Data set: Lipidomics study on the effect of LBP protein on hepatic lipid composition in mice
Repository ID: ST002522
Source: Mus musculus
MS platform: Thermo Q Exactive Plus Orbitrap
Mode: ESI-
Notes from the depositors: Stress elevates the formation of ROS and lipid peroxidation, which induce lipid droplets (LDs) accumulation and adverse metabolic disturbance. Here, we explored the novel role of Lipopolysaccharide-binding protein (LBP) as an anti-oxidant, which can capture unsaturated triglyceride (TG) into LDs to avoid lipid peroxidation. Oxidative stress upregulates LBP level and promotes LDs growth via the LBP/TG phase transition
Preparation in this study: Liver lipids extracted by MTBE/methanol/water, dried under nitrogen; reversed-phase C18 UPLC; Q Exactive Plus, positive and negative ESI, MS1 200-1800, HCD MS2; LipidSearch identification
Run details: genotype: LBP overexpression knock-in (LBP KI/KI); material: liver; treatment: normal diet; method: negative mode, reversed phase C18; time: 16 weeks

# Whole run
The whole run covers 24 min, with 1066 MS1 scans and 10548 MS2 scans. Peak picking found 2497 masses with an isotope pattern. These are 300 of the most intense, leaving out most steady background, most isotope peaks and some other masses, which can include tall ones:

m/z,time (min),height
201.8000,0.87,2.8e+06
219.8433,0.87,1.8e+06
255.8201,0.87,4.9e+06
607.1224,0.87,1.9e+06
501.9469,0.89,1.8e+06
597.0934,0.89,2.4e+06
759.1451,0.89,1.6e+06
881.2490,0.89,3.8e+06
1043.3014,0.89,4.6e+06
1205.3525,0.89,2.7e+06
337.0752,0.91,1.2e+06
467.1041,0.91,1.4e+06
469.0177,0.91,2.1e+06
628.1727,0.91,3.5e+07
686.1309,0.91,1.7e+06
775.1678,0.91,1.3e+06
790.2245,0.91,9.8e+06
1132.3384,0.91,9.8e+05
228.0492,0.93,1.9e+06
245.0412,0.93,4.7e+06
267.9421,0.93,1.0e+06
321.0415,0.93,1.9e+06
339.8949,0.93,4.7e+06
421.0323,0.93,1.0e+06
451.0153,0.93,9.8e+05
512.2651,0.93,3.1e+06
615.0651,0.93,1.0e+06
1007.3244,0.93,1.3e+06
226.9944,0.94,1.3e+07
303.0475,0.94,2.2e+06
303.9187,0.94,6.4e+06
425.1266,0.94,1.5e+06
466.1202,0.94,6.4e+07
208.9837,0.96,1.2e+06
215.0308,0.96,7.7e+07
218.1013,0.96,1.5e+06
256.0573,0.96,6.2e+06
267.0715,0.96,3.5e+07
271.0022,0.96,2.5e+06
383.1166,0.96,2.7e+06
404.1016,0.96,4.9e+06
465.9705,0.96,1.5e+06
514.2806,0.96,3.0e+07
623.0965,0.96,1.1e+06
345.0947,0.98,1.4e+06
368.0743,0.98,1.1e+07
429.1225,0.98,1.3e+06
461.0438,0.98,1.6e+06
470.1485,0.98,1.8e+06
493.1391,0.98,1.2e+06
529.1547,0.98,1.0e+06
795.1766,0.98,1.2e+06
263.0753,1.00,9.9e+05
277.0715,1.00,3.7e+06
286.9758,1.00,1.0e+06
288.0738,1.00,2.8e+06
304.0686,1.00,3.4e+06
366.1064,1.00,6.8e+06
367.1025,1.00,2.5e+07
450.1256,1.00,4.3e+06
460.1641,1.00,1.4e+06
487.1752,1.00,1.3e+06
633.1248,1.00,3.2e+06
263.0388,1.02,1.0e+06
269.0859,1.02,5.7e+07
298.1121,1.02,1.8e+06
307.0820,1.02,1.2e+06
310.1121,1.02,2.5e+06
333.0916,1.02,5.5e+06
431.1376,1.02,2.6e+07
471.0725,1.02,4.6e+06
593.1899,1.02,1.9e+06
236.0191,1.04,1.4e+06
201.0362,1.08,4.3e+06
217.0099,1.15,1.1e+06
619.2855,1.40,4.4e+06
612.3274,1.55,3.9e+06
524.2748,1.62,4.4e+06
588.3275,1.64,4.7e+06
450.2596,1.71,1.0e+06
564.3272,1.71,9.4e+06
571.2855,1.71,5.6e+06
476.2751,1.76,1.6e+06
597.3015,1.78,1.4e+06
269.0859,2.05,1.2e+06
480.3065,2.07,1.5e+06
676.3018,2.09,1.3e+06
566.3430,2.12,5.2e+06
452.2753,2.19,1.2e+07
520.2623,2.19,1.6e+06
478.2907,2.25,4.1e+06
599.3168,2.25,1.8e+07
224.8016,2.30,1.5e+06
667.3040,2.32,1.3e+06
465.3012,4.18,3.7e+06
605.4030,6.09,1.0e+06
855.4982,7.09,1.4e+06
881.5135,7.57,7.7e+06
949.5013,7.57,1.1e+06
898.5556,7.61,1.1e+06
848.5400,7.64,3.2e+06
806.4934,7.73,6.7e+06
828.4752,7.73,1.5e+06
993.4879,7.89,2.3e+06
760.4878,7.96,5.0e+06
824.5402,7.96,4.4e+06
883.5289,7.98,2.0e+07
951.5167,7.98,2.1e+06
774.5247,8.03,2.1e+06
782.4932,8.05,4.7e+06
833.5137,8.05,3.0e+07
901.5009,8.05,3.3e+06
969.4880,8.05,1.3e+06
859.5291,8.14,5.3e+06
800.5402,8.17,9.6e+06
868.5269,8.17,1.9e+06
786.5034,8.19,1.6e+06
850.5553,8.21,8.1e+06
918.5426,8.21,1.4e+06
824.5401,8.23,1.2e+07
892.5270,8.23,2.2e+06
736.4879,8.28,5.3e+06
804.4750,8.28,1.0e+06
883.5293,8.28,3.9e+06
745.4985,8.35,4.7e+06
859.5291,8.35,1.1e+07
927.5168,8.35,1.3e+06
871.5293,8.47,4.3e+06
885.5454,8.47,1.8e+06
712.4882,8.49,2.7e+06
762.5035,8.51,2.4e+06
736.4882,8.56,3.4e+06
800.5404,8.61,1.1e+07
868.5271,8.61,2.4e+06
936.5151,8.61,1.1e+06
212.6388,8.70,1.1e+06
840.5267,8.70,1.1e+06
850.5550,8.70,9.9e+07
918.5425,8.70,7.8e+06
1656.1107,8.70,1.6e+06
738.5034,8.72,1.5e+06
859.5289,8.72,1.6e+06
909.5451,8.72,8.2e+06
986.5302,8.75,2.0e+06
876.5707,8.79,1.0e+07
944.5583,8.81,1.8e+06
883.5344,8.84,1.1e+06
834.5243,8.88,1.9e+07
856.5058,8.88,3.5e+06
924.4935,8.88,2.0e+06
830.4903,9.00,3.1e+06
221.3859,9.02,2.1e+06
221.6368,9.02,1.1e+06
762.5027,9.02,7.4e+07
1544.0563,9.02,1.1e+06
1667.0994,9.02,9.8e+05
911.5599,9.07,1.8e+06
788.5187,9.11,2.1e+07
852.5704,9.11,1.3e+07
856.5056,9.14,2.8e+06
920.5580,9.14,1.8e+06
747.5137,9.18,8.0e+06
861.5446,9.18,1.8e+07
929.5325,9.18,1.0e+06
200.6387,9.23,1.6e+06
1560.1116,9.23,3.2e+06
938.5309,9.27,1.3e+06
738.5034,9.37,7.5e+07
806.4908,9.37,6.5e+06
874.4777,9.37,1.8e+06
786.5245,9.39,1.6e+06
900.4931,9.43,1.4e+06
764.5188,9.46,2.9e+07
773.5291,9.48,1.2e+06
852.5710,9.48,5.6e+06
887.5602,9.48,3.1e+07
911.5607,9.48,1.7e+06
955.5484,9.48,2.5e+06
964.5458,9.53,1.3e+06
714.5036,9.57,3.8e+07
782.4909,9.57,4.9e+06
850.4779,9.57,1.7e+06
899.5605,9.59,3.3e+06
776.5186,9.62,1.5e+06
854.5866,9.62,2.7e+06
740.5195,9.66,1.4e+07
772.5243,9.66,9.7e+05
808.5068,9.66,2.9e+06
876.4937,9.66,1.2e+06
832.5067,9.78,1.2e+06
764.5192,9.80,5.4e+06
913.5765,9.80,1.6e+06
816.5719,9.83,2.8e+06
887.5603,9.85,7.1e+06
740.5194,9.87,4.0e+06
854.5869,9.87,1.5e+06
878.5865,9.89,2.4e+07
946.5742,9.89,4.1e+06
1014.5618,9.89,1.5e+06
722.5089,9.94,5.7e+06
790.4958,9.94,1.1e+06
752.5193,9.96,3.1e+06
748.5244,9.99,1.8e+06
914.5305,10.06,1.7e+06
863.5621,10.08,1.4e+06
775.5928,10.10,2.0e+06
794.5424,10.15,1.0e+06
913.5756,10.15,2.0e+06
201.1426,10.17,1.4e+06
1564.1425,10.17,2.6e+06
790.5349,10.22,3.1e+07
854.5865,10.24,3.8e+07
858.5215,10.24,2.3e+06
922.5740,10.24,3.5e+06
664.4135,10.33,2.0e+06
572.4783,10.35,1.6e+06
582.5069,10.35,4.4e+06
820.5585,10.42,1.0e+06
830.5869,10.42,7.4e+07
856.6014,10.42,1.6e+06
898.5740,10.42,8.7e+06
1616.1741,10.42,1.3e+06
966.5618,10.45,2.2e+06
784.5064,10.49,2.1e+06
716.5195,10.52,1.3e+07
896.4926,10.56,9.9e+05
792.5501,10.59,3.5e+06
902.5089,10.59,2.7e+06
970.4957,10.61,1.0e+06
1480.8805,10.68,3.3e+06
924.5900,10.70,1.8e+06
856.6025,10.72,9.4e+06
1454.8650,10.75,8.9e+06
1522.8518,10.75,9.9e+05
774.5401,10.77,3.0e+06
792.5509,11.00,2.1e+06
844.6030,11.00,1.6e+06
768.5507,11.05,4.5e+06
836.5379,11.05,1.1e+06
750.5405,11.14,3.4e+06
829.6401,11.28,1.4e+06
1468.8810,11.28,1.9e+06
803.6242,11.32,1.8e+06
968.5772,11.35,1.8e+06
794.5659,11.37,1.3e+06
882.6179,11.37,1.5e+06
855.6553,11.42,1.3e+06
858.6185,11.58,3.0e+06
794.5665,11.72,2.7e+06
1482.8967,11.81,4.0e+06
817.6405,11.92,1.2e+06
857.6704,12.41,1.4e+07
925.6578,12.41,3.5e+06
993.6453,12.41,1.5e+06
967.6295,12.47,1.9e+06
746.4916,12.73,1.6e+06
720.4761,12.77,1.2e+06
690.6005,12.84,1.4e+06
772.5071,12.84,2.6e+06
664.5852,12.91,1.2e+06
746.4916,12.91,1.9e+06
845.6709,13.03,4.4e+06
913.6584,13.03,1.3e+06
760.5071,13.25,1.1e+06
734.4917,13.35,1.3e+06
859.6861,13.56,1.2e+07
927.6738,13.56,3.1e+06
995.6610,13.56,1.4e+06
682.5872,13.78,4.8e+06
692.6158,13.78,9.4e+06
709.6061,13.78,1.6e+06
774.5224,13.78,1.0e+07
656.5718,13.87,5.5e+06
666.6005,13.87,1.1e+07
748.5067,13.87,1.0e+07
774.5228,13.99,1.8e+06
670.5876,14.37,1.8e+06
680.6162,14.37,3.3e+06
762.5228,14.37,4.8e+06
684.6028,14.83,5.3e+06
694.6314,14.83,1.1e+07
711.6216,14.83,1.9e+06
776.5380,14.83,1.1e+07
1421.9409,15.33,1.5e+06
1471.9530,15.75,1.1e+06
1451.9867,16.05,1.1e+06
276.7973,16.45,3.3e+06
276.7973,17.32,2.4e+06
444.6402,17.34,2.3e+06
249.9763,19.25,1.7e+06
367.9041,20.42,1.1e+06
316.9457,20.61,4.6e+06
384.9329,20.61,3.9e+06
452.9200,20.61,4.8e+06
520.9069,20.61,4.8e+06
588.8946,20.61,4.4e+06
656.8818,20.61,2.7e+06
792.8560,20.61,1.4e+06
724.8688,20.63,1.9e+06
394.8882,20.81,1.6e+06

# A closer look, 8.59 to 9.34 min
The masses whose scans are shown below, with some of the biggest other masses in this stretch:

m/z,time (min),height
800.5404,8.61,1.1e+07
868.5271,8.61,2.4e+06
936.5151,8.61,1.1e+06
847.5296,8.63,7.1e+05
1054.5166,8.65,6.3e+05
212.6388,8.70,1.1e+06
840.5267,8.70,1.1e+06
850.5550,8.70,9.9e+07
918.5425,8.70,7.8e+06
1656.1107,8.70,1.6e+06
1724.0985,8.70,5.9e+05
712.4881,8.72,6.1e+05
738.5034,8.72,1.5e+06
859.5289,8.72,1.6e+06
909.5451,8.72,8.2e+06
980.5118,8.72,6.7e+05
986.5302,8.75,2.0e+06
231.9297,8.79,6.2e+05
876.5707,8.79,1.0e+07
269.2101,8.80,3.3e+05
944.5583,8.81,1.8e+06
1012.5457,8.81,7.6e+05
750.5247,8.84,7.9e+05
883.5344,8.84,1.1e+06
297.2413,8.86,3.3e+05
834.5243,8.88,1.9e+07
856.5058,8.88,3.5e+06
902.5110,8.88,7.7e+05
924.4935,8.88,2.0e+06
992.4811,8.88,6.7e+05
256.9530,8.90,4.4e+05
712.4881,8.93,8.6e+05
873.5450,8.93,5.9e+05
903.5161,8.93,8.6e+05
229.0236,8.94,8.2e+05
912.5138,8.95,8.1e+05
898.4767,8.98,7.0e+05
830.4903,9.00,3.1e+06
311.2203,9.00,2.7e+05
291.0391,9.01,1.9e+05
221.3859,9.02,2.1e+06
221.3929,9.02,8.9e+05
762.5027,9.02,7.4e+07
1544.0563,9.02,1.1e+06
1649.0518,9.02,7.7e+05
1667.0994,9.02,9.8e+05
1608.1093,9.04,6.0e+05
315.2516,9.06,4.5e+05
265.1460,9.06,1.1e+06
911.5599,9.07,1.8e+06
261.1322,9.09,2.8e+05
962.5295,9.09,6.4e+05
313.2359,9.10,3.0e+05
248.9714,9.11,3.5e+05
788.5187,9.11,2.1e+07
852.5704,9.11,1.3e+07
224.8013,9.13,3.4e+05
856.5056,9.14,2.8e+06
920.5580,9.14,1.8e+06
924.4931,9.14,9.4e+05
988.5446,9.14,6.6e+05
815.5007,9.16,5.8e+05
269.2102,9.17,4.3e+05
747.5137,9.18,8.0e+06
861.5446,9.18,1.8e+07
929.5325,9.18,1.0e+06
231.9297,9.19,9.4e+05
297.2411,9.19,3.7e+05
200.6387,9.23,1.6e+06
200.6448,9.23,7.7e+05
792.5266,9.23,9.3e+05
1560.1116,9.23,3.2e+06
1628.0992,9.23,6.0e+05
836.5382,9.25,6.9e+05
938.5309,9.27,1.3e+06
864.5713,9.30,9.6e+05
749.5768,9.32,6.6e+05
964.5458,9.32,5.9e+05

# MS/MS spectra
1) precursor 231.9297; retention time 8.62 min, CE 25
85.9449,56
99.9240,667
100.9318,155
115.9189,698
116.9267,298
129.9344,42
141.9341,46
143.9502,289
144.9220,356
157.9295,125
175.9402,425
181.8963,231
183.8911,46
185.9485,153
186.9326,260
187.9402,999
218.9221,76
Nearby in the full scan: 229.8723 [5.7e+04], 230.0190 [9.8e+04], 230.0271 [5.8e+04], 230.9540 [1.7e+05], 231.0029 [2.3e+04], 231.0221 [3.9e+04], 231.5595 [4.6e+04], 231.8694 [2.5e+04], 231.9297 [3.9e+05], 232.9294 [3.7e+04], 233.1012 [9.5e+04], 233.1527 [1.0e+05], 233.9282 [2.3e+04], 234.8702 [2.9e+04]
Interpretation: Reads as inorganic or metal-containing ion.

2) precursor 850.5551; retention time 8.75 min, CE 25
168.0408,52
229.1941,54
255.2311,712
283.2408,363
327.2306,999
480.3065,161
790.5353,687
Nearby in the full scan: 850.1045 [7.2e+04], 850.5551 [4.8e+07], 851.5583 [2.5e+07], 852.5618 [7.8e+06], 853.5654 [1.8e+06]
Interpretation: [M+HCOO]- of PC 16:0_22:6, C46H80NO8P (rule-based lipid annotation).
Peaks: m/z 168.0408 C4H11NO4P-; m/z 229.1941 C17H25-; m/z 255.2311 C16H31O2-; m/z 283.2408 C21H31-; m/z 327.2306 C22H31O2-; m/z 480.3065 C23H47NO7P-; m/z 790.5353 C45H77NO8P- loss of C2H4O2

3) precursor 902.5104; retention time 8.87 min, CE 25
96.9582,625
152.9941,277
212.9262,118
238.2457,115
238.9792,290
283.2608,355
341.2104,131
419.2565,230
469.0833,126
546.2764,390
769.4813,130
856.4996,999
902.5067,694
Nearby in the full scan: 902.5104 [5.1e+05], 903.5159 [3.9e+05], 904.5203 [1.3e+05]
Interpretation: Composition C47H78NNaO12P-; not identified further. Another ion of the same compound would help confirm this.

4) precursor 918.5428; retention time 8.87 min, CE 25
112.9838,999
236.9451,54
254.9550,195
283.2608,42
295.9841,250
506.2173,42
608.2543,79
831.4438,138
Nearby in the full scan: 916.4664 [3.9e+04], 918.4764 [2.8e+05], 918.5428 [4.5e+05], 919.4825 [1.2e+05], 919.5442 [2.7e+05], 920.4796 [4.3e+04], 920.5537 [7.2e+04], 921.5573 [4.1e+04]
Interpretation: Comes out with scan 2, and together they fit one molecule, C46H80NO8P, as [M+HCOO]- there and [M+HCOO+HCOONa]- here. That would make the ion C48H82NNaO12P-.
Peaks: m/z 112.9838 C2H2NaO4-; m/z 608.2543 C28H44NNaO10P-

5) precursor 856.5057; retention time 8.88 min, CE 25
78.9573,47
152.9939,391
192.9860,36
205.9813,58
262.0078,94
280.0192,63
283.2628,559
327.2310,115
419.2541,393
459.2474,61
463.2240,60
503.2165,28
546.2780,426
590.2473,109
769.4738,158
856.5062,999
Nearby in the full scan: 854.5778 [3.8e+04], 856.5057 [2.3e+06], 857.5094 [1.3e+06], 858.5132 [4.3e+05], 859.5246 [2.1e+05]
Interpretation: Composition C46H76NNaO10P-; not identified further. Likely class: Glycerophospholipids. Another ion of the same compound would help confirm this.
Peaks: m/z 192.9860 C3H7NaO6P-; m/z 205.9813 C3H6NNaO6P-; m/z 262.0078 C6H10NNaO7P-; m/z 280.0192 C6H12NNaO8P-; m/z 283.2628 C18H35O2-; m/z 327.2310 C22H31O2-; m/z 463.2240 C32H31O3-; m/z 503.2165 C27H36O7P-; m/z 856.5062 precursor

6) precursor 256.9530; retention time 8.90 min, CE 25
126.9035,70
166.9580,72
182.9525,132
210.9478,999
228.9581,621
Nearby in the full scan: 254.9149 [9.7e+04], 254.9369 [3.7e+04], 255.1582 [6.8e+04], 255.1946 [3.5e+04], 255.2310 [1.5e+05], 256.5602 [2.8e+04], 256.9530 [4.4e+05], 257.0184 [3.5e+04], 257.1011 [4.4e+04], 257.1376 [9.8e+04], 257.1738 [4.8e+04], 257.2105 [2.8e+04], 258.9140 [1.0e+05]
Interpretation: Reads as inorganic or metal-containing ion.

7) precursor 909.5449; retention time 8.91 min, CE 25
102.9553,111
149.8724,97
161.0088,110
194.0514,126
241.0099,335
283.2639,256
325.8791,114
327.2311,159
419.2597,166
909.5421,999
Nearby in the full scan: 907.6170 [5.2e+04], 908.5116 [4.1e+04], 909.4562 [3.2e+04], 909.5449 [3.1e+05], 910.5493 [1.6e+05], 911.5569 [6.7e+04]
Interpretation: Ion C49H82O13P-, likely [M-H]- of C49H83O13P; structure open.

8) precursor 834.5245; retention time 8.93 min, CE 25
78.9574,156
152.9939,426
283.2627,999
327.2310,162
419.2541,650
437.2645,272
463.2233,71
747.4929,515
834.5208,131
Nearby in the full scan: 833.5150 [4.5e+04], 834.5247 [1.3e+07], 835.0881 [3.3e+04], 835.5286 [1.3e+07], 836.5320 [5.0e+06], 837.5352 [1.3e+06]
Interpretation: PS 18:0_22:6, C46H78NO10P, [M-H]-; phosphatidylserine by its class-specific fragments.
Peaks: m/z 152.9939 C3H6O5P-; m/z 283.2627 C18H35O2-; m/z 327.2310 C22H31O2-; m/z 419.2541 C21H40O6P-; m/z 437.2645 C21H42O7P-; m/z 463.2233 C25H36O6P-; m/z 747.4929 C43H72O8P- loss of C3H5NO2; m/z 834.5208 precursor

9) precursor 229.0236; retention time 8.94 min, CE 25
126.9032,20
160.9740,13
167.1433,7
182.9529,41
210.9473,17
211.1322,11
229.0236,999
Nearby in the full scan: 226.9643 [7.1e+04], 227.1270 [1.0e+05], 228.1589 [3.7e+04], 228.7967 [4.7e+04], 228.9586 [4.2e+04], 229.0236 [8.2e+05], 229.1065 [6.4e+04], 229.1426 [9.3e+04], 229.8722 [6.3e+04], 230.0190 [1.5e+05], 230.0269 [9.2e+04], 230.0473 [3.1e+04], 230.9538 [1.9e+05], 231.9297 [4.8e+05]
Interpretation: Reads as inorganic or metal-containing ion.

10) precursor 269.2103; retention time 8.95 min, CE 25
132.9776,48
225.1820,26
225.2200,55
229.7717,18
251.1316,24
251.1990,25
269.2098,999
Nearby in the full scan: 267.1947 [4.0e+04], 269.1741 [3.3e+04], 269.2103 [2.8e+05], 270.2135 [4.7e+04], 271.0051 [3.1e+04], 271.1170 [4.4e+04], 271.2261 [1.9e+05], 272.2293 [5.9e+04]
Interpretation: Tentative composition C16H29O3-.

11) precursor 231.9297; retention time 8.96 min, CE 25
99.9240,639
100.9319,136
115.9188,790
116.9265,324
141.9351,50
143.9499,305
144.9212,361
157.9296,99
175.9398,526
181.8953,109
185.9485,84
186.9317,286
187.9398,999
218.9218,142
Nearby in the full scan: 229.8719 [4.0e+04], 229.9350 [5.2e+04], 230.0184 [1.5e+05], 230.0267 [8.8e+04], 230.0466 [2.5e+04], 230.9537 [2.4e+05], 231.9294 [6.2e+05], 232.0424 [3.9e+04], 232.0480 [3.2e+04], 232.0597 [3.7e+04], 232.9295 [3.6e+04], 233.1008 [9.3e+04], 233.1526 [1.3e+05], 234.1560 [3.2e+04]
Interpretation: Reads as inorganic or metal-containing ion.

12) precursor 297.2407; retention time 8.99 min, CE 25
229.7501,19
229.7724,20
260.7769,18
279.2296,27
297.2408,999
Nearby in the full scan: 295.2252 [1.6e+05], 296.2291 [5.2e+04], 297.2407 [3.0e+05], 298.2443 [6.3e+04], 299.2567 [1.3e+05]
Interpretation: Composition C18H33O3-; not identified further. This scan alone may not settle the call.

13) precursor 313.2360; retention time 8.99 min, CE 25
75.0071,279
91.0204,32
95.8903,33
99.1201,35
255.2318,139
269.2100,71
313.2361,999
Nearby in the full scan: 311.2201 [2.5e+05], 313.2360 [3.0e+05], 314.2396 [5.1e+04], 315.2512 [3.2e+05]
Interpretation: Ion C18H33O4-, likely [M-H]- of C18H34O4; structure open.

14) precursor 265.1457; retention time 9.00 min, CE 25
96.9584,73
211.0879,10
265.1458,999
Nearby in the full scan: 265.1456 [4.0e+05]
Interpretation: Ion C12H25O4S-, likely [M-H]- of C12H26O4S; structure open. Likely class: Organic sulfuric acids and derivatives. This scan alone may not settle the call.
Peaks: m/z 96.9584 HO4S-; m/z 265.1458 precursor
Candidates for C12H26O4S [M-H]-, with the chance of each: Dodecyl sulfate, CCCCCCCCCCCCOS(=O)(=O)O 28%; dodecan-5-yl hydrogen sulfate, CCCCCCCC(CCCC)OS(=O)(=O)O 3%; dodecan-4-yl hydrogen sulfate, CCCCCCCCC(CCC)OS(=O)(=O)O 3%; 2-butyloctyl hydrogen sulfate, CCCCCCC(CCCC)COS(=O)(=O)O 3%; not listed 63%

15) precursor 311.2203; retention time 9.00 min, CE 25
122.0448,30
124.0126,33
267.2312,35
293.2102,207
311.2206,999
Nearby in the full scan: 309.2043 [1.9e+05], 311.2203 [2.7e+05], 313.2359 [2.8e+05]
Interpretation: Ion C18H31O4-, likely [M-H]- of C18H32O4; structure open.
Peaks: m/z 267.2312 C17H31O2- loss of CO2; m/z 293.2102 C18H29O3- loss of H2O; m/z 311.2206 precursor

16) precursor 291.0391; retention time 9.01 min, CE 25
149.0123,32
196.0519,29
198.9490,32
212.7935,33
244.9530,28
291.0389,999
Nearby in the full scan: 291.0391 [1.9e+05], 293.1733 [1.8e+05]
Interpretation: Reads as inorganic or metal-containing ion.

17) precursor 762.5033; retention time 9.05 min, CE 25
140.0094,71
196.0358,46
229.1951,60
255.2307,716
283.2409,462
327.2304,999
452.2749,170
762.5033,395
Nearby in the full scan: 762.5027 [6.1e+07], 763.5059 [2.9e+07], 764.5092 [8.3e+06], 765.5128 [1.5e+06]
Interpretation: [M-H]- of PE 16:0_22:6, C43H74NO8P (rule-based lipid annotation). Chain lengths come from the fragments; sn-positions and double-bond positions are open.
Peaks: m/z 196.0358 C5H11NO5P-; m/z 229.1951 C17H25-; m/z 255.2307 C16H31O2-; m/z 283.2409 C21H31-; m/z 327.2304 C22H31O2-; m/z 452.2749 C21H43NO7P-; m/z 762.5033 precursor

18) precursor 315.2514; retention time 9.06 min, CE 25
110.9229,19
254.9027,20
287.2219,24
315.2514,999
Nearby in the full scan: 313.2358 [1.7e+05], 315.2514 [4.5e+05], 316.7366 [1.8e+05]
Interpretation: Tentative composition C18H35O4-. This scan alone may not settle the call.

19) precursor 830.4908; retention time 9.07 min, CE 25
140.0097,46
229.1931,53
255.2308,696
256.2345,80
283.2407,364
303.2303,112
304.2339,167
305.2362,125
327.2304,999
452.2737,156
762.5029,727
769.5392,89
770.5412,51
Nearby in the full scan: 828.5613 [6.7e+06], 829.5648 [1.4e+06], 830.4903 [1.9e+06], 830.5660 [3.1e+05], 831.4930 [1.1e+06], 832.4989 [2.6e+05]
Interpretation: Appears at about the same time as scan 17, and together they fit one molecule, C43H74NO8P, as [M-H]- there and [M-H+HCOONa]- here. Probably PE 38:6, C43H74NO8P, as [M-H+HCOONa]-. Another ion of the same compound would help confirm this.
Peaks: m/z 255.2308 C16H31O2-; m/z 283.2407 C21H31-; m/z 303.2303 C20H31O2-; m/z 327.2304 C22H31O2-; m/z 762.5029 C43H73NO8P- loss of CHNaO2

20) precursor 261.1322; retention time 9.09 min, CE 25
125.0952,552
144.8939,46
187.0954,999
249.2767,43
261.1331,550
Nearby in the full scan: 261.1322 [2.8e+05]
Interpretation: Composition C12H21O6-; not identified further. This scan alone may not settle the call.
Peaks: m/z 125.0952 C8H13O-; m/z 187.0954 C9H15O4- loss of C3H6O2; m/z 261.1331 precursor

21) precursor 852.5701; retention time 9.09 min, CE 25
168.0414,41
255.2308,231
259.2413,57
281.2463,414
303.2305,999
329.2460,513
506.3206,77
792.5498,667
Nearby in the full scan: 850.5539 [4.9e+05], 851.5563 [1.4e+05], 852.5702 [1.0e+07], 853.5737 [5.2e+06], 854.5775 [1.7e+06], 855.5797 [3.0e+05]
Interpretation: [M+HCOO]- of PC 38:5, C46H82NO8P (rule-based lipid annotation). Only the total of carbons and double bonds is known.
Peaks: m/z 168.0414 C4H11NO4P-; m/z 255.2308 C16H31O2-; m/z 259.2413 C19H31-; m/z 281.2463 C18H33O2-; m/z 303.2305 C20H31O2-; m/z 329.2460 C22H33O2-; m/z 506.3206 C25H49NO7P-; m/z 792.5498 C45H79NO8P- loss of C2H4O2

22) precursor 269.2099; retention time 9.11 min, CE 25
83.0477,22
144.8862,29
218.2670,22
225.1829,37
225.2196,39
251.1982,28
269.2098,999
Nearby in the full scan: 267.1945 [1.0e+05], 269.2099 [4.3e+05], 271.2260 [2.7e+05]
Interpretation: Composition C16H29O3-; not identified further. This scan alone may not settle the call.

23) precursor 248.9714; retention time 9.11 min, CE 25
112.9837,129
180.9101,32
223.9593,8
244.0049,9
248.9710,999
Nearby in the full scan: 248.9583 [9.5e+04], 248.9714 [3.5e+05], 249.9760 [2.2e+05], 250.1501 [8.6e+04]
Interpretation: Reads as inorganic or metal-containing ion.

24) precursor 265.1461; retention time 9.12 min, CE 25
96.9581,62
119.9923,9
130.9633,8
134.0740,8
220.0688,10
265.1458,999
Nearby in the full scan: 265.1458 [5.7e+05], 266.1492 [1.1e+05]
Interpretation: Tentative composition C12H25O4S-.

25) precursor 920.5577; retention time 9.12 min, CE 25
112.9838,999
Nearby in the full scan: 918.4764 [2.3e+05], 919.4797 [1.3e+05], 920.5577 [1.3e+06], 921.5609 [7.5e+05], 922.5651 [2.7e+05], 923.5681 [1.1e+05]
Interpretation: Comes out with scan 21, and together they fit one molecule, C46H82NO8P, as [M+HCOO]- there and [M+HCOO+HCOONa]- here. That would make the ion C48H84NNaO12P-.
Peaks: m/z 112.9838 C2H2NaO4-

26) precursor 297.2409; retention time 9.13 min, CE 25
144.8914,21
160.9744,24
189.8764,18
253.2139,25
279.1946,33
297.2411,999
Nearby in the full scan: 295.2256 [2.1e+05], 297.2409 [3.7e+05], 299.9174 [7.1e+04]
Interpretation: Tentative composition C18H33O3-. This scan alone may not settle the call.

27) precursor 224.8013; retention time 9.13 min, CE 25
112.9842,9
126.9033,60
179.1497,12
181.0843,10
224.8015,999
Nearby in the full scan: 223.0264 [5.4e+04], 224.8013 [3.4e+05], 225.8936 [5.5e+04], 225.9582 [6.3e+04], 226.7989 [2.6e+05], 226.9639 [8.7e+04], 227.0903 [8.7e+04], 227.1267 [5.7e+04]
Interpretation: Reads as inorganic or metal-containing ion.

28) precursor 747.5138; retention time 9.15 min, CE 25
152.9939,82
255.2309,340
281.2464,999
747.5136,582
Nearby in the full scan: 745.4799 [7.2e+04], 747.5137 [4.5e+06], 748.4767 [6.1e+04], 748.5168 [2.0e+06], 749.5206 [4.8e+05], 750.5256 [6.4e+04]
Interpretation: Lipid: PG 16:0_18:1 (C40H77O10P, [M-H]-).
Peaks: m/z 152.9939 C3H6O5P-; m/z 255.2309 C16H31O2-; m/z 281.2464 C18H33O2-; m/z 747.5136 precursor

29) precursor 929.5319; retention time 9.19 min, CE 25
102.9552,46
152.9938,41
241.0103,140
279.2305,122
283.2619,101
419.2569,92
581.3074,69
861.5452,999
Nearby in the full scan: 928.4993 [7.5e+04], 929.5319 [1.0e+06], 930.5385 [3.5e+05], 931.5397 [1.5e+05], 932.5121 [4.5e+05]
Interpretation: [M-H+HCOONa]- of PI 36:2, C45H83O13P. Another ion of the same compound would help confirm this.
Peaks: m/z 102.9552 HNaO3P-; m/z 279.2305 C18H31O2-; m/z 283.2619 C18H35O2-; m/z 419.2569 C28H35O3-; m/z 861.5452 C45H82O13P- loss of CHNaO2

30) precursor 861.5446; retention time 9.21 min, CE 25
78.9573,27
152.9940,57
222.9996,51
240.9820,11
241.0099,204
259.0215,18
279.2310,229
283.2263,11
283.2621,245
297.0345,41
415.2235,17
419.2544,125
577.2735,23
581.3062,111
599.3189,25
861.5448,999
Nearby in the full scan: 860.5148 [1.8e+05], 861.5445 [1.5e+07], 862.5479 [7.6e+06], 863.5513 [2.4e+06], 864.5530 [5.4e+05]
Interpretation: Appears at about the same time as scan 29, and together they fit one molecule, C45H83O13P, as [M-H+HCOONa]- there and [M-H]- here. PI 18:0_18:2, C45H83O13P, [M-H]-; phosphatidylinositol by its class-specific fragments. Chain lengths come from the fragments; sn-positions and double-bond positions are open.
Peaks: m/z 152.9940 C3H6O5P-; m/z 222.9996 C6H8O7P-; m/z 241.0099 C6H10O8P-; m/z 279.2310 C18H31O2-; m/z 283.2263 C17H31O3-; m/z 283.2621 C18H35O2-; m/z 419.2544 C21H40O6P-; m/z 577.2735 C27H46O11P-; m/z 581.3062 C27H50O11P-; m/z 861.5448 precursor

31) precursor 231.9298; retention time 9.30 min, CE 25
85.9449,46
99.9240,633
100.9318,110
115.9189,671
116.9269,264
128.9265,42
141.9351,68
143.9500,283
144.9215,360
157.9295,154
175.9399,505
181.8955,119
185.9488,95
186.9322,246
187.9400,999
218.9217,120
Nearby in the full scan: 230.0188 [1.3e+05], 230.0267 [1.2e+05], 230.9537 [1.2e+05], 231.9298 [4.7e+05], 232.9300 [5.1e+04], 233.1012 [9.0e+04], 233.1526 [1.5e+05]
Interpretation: Reads as inorganic or metal-containing ion.

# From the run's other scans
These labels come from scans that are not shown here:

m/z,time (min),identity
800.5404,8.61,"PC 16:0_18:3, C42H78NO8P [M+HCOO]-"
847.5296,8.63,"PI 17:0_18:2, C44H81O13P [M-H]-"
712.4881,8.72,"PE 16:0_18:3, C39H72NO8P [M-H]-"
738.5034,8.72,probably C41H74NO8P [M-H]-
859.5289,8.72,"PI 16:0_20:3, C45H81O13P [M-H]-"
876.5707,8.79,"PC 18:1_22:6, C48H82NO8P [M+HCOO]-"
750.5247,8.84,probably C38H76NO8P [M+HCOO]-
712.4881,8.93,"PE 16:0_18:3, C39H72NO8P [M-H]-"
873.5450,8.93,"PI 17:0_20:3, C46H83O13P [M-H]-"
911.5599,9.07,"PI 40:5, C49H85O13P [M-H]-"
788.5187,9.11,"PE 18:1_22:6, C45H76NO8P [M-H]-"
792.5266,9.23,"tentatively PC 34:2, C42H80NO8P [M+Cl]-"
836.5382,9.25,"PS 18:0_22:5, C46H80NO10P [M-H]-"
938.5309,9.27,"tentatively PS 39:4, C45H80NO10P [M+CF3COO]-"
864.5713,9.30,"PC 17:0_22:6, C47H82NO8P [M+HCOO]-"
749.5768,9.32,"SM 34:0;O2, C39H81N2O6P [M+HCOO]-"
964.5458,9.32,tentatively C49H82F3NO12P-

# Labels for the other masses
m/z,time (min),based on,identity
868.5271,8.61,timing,probably [M+HCOO+HCOONa]- of the molecule that gives 800.5404 (PC 16:0_18:3)
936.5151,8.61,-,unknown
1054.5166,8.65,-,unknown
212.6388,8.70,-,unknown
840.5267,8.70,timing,probably [M+Cl]- of the molecule that gives 850.5550 (PC 16:0_22:6)
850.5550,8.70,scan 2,"PC 16:0_22:6, C46H80NO8P [M+HCOO]-"
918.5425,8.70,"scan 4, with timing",probably [M+HCOO+HCOONa]- of the molecule that gives 850.5550 (PC 16:0_22:6)
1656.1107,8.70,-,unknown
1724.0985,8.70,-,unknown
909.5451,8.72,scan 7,probably C49H83O13P [M-H]-
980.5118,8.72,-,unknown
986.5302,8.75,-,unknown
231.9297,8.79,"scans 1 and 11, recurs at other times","probably an inorganic or metal-containing ion (perhaps background, or a peak's tail)"
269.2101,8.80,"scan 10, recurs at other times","tentatively C16H29O3- (perhaps background, or a peak's tail)"
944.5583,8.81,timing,probably [M+HCOO+HCOONa]- of the molecule that gives 876.5707 (PC 18:1_22:6)
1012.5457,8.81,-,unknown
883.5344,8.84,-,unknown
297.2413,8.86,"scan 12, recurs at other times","probably C18H33O3- (perhaps background, or a peak's tail)"
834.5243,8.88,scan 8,"PS 18:0_22:6, C46H78NO10P [M-H]-"
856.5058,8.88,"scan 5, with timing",probably [M+Na-2H]- of the molecule that gives 834.5243 (PS 18:0_22:6)
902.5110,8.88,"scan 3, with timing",probably [M-H+HCOONa]- of the molecule that gives 834.5243 (PS 18:0_22:6)
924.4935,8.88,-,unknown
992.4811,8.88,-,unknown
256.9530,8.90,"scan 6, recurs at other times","probably an inorganic or metal-containing ion (perhaps background, or a peak's tail)"
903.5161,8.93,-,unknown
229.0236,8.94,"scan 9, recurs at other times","probably an inorganic or metal-containing ion (perhaps background, or a peak's tail)"
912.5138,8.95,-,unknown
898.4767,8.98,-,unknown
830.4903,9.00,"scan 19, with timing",probably [M-H+HCOONa]- of the molecule that gives 762.5027 (PE 16:0_22:6)
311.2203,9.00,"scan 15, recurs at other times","probably C18H32O4 [M-H]- (perhaps background, or a peak's tail)"
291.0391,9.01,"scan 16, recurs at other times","probably an inorganic or metal-containing ion (perhaps background, or a peak's tail)"
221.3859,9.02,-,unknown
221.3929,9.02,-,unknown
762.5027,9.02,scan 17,"PE 16:0_22:6, C43H74NO8P [M-H]-"
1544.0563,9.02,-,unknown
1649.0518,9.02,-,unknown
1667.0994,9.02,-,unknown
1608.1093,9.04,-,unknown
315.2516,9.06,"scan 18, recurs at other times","tentatively C18H35O4- (perhaps background, or a peak's tail)"
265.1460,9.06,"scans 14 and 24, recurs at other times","probably C12H26O4S [M-H]- (perhaps background, or a peak's tail)"
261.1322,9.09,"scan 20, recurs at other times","probably C12H21O6- (perhaps background, or a peak's tail)"
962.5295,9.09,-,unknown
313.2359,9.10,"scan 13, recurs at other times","probably C18H34O4 [M-H]- (perhaps background, or a peak's tail)"
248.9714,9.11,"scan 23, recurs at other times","probably an inorganic or metal-containing ion (perhaps background, or a peak's tail)"
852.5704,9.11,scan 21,"PC 38:5, C46H82NO8P [M+HCOO]-"
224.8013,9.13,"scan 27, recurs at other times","probably an inorganic or metal-containing ion (perhaps background, or a peak's tail)"
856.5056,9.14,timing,probably [M-H+HCOONa]- of the molecule that gives 788.5187 (PE 18:1_22:6)
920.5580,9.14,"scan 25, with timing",probably [M+HCOO+HCOONa]- of the molecule that gives 852.5704 (PC 38:5)
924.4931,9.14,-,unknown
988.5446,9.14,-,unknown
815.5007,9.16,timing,probably [M-H+HCOONa]- of the molecule that gives 747.5137 (PG 16:0_18:1 or its isomer BMP)
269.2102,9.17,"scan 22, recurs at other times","probably C16H29O3- (perhaps background, or a peak's tail)"
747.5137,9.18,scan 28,"PG 16:0_18:1 or its isomer BMP, C40H77O10P [M-H]-"
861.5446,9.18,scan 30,"PI 18:0_18:2, C45H83O13P [M-H]-"
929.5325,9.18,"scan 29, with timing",probably [M-H+HCOONa]- of the molecule that gives 861.5446 (PI 18:0_18:2)
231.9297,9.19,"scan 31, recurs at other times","probably an inorganic or metal-containing ion (perhaps background, or a peak's tail)"
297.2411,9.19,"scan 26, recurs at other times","tentatively C18H33O3- (perhaps background, or a peak's tail)"
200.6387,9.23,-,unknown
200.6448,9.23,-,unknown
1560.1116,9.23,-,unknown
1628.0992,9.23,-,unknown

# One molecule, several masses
- At 8.61 min, 2 masses probably come from one molecule, PC 16:0_18:3 (C42H78NO8P): 800.5404 [M+HCOO]- and 868.5271 [M+HCOO+HCOONa]-.
- At 8.70 min, 3 masses probably come from one molecule, PC 16:0_22:6 (C46H80NO8P): 850.5550 [M+HCOO]-, 840.5267 [M+Cl]- and 918.5425 [M+HCOO+HCOONa]-.
- At 8.79 min, 2 masses probably come from one molecule, PC 18:1_22:6 (C48H82NO8P): 876.5707 [M+HCOO]- and 944.5583 [M+HCOO+HCOONa]-.
- At 8.88 min, 3 masses probably come from one molecule, PS 18:0_22:6 (C46H78NO10P): 834.5243 [M-H]-, 856.5058 [M+Na-2H]- and 902.5110 [M-H+HCOONa]-.
- At 9.02 min, 2 masses probably come from one molecule, PE 16:0_22:6 (C43H74NO8P): 762.5027 [M-H]- and 830.4903 [M-H+HCOONa]-.
- At 9.11 min, 2 masses probably come from one molecule, PC 38:5 (C46H82NO8P): 852.5704 [M+HCOO]- and 920.5580 [M+HCOO+HCOONa]-.
- At 9.11 min, 2 masses probably come from one molecule, PE 18:1_22:6 (C45H76NO8P): 788.5187 [M-H]- and 856.5056 [M-H+HCOONa]-.
- At 9.18 min, 2 masses probably come from one molecule, PI 18:0_18:2 (C45H83O13P): 861.5446 [M-H]- and 929.5325 [M-H+HCOONa]-.
- At 9.18 min, 2 masses probably come from one molecule, PG 16:0_18:1 or its isomer BMP (C40H77O10P): 747.5137 [M-H]- and 815.5007 [M-H+HCOONa]-.